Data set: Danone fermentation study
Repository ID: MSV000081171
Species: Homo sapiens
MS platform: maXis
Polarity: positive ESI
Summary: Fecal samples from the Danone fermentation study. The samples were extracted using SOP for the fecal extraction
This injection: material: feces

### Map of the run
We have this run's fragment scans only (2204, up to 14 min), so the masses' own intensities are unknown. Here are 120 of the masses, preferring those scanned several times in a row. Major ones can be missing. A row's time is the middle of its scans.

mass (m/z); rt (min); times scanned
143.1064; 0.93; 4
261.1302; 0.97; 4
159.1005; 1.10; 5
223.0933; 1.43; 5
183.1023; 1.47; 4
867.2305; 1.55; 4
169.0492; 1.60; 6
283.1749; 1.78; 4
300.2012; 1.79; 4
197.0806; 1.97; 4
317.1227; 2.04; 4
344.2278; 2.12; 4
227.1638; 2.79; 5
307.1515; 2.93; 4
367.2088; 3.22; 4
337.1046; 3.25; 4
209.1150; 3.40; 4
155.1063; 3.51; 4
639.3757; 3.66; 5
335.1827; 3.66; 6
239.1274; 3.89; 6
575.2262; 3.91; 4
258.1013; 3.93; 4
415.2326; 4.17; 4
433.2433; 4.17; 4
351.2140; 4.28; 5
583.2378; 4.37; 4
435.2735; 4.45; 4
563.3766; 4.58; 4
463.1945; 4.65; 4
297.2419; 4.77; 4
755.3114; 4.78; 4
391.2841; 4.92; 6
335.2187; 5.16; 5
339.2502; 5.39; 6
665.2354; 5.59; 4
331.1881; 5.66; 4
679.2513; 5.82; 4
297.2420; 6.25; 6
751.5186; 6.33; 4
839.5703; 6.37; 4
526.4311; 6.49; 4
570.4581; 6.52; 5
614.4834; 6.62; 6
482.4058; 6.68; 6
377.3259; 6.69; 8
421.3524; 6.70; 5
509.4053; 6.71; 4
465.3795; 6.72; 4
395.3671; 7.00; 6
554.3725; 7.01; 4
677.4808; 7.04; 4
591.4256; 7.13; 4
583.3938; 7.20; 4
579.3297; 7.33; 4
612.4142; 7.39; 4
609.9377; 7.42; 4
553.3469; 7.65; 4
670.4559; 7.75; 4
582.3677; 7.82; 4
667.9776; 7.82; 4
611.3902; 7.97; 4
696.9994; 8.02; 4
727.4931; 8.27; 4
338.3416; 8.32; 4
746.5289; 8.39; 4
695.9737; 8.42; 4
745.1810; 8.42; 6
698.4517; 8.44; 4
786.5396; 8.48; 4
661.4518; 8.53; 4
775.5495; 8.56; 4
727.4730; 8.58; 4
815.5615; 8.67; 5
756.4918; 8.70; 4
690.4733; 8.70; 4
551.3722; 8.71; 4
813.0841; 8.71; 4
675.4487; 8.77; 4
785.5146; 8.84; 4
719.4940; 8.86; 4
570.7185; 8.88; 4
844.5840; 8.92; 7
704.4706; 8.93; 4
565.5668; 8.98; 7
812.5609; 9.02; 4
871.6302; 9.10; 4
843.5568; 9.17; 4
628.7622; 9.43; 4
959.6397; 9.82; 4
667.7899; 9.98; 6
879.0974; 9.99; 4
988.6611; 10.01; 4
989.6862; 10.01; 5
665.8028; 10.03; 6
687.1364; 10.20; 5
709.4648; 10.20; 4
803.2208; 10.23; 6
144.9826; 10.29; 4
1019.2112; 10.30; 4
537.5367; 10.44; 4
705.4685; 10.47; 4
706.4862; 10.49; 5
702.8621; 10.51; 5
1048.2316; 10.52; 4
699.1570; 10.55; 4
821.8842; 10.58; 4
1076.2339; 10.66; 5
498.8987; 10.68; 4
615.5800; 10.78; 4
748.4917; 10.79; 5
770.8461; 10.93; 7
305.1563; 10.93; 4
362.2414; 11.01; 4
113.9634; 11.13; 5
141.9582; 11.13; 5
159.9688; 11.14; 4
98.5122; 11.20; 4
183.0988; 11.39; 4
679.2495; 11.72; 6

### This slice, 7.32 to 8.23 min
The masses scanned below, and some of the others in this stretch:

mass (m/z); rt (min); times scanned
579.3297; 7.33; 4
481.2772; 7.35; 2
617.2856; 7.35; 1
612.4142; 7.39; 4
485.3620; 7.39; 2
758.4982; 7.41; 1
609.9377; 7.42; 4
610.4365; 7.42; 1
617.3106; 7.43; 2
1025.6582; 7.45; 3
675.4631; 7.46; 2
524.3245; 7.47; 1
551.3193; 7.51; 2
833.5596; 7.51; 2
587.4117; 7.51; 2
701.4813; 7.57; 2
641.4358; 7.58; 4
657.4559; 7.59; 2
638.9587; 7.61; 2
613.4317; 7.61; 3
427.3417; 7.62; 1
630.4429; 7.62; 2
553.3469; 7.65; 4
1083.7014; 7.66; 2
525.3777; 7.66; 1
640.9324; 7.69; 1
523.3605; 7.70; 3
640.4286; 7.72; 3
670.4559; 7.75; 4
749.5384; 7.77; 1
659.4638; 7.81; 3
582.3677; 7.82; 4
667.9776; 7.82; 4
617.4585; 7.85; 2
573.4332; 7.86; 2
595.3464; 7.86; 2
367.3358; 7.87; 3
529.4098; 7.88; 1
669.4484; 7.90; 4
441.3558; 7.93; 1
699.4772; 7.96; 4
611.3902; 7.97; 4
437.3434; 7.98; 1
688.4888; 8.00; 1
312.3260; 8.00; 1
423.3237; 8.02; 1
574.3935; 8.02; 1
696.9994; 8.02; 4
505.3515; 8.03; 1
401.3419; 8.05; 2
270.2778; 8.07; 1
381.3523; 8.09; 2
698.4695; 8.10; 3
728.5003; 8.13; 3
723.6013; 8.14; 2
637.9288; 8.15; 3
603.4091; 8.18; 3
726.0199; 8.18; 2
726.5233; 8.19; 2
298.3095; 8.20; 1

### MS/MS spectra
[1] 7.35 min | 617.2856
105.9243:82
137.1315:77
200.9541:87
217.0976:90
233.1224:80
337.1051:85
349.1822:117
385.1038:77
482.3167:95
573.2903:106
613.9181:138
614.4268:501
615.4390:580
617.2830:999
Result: Fragments with one fitting formula: 137.1315 C10H17+.

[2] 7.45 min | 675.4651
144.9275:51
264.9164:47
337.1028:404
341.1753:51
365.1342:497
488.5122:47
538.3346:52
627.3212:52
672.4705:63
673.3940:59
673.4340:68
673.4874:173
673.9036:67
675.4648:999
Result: Composition C34H68NaO11+; not identified further. This ion alone may not settle the call.

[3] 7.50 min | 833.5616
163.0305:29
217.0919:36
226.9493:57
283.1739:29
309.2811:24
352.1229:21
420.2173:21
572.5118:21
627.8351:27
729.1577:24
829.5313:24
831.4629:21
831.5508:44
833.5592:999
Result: Ion formula probably C42H82NaO14+. This ion alone may not settle the call.

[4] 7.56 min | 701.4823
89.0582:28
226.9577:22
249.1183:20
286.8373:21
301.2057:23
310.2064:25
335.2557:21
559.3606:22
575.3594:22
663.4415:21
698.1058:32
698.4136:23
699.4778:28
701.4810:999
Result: Ion formula probably C36H70NaO11+. This scan alone may not settle the call.

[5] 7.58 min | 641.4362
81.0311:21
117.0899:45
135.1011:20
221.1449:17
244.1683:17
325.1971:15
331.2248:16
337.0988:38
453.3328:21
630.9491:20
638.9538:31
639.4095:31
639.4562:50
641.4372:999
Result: Fragments with one fitting formula: 135.1011 C6H15O3+.

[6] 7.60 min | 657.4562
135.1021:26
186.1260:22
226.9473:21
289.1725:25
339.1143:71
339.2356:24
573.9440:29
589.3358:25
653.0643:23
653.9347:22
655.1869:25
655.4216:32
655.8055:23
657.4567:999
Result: Ion formula probably C34H66NaO10+. This ion alone may not settle the call.

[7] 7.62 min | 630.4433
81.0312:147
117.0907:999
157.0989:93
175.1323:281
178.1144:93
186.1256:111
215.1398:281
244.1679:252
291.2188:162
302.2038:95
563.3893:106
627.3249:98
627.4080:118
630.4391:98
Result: Unassigned.

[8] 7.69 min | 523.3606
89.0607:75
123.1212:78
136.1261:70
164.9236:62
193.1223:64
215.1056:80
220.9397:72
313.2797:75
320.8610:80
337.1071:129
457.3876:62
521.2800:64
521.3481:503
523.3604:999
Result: Ion formula probably C30H51O7+. This scan alone may not settle the call.

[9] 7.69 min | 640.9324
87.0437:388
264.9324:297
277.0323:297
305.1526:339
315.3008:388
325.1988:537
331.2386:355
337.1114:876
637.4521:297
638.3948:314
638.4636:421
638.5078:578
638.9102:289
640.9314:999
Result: Fragments with one fitting formula: 87.0437 C4H7O2+.

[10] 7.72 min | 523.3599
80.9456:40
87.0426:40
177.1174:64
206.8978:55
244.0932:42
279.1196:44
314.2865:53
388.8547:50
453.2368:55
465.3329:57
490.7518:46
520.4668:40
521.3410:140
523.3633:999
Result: Ion formula probably C30H51O7+. This scan alone may not settle the call.

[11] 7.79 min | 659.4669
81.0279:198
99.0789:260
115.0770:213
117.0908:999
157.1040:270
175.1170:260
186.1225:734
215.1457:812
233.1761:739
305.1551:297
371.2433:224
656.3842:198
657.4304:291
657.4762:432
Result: Fragments with one fitting formula: 117.0908 C6H13O2+.

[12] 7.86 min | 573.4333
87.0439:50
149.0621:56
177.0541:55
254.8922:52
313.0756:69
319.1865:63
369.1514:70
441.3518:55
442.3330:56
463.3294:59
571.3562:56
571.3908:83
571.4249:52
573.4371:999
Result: Ion formula probably C32H61O8+. This scan alone may not settle the call.

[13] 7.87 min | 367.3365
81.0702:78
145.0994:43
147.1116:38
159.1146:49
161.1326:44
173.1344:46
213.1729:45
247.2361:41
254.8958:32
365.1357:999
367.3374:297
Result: Composition C27H43+; not identified further. This scan alone may not settle the call. Some main peaks are unassigned, so the spectrum may be mixed.

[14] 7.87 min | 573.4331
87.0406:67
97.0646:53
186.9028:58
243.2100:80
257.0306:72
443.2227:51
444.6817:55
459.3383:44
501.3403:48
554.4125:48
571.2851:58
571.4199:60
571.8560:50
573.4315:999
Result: Ion formula probably C32H61O8+. This scan alone may not settle the call.

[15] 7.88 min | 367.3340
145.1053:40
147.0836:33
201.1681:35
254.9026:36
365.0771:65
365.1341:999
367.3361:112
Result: Composition C27H43+; not identified further. This scan alone may not settle the call. Some main peaks are unassigned, so the spectrum may be mixed.

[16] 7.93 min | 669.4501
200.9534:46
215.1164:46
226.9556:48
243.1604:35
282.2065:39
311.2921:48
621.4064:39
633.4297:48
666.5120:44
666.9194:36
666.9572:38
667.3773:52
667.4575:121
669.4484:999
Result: Mass differences fit 2 H2O to 633.4297.

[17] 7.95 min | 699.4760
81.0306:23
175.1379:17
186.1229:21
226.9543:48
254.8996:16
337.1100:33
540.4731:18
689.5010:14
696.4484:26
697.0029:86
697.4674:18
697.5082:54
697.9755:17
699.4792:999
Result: Ion formula probably C40H68NaO8+. This ion alone may not settle the call.

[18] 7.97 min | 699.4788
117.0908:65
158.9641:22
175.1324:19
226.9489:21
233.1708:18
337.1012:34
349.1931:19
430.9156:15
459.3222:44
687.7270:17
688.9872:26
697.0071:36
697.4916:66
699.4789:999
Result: Ion formula probably C40H68NaO8+. This ion alone may not settle the call.

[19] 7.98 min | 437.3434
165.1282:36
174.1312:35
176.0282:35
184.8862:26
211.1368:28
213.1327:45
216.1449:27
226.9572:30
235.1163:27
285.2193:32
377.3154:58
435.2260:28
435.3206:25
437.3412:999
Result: Ion formula probably C30H45O2+. This scan alone may not settle the call.

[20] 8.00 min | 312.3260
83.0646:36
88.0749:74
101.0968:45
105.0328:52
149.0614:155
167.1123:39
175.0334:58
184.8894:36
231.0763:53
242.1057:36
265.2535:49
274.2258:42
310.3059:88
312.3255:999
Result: Composition C20H42NO+; not identified further. This scan alone may not settle the call.

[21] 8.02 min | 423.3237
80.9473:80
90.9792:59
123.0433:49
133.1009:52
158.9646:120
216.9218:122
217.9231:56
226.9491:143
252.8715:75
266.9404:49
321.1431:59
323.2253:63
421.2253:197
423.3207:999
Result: Composition C27H44NaO2+; not identified further. This ion alone may not settle the call.

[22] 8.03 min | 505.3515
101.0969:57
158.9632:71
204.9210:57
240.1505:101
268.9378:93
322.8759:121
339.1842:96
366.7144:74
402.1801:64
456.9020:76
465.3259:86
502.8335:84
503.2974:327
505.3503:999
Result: Ion formula probably C28H50NaO6+. This scan alone may not settle the call.

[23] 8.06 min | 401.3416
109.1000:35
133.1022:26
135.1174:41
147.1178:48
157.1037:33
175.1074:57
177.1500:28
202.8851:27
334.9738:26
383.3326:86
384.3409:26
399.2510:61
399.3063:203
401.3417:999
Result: Ion formula probably C27H45O2+.

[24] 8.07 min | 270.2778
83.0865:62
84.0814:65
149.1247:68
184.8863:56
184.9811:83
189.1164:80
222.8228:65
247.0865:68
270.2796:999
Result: Composition C17H36NO+; not identified further. This scan alone may not settle the call.

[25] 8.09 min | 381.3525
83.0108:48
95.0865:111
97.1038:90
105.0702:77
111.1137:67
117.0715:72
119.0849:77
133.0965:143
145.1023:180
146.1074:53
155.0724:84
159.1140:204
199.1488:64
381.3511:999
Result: Ion formula probably C28H45+. This scan alone may not settle the call.

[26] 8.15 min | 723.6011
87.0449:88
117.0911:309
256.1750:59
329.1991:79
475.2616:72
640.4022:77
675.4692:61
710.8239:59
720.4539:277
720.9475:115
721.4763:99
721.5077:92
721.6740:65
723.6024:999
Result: Ion formula probably C44H80N2NaO4+. This ion alone may not settle the call.

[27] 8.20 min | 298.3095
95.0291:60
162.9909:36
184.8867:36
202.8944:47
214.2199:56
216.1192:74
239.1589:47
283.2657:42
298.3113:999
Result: Ion formula probably C19H40NO+. This scan alone may not settle the call.

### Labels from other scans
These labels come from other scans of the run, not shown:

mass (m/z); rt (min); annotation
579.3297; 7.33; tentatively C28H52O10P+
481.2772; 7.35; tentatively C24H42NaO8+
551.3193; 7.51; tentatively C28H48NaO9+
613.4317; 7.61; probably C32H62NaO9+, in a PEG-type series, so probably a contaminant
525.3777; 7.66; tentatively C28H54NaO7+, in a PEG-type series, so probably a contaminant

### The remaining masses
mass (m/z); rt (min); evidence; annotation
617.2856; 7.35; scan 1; unknown
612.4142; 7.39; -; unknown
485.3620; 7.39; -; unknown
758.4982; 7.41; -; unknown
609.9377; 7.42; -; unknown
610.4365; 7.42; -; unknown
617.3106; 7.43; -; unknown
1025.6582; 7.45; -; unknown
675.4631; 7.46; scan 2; probably C34H68NaO11+
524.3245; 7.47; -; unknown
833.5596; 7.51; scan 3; tentatively C42H82NaO14+, in a PEG-type series, so probably a contaminant
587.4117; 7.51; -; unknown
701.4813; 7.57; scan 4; tentatively C36H70NaO11+, in a PEG-type series, so probably a contaminant
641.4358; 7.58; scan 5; unknown
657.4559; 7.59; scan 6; tentatively C34H66NaO10+, in a PEG-type series, so probably a contaminant
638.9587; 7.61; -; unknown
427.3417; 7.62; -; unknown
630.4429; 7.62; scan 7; unknown
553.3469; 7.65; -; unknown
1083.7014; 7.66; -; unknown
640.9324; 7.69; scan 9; unknown
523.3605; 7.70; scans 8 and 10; tentatively C30H51O7+
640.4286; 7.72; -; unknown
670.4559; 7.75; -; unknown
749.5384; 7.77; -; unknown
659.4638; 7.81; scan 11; unknown
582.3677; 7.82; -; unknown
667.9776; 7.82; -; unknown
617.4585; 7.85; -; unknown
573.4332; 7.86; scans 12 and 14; tentatively C32H61O8+
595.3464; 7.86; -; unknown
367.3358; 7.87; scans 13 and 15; probably C27H43+ (the spectrum may be mixed)
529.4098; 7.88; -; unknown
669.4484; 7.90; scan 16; unknown
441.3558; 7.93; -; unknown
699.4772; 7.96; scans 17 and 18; tentatively C40H68NaO8+
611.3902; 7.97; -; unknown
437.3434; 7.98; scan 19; tentatively C30H45O2+
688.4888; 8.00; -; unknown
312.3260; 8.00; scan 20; probably C20H42NO+
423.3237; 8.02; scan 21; probably C27H44NaO2+
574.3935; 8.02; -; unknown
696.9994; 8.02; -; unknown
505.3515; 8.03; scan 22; tentatively C28H50NaO6+
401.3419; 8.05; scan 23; tentatively C27H45O2+
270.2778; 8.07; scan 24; probably C17H36NO+
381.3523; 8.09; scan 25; tentatively C28H45+
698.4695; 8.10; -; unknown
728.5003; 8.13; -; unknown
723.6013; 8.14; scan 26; tentatively C44H80N2NaO4+
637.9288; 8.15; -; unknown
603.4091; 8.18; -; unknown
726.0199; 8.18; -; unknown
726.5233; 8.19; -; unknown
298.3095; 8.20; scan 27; tentatively C19H40NO+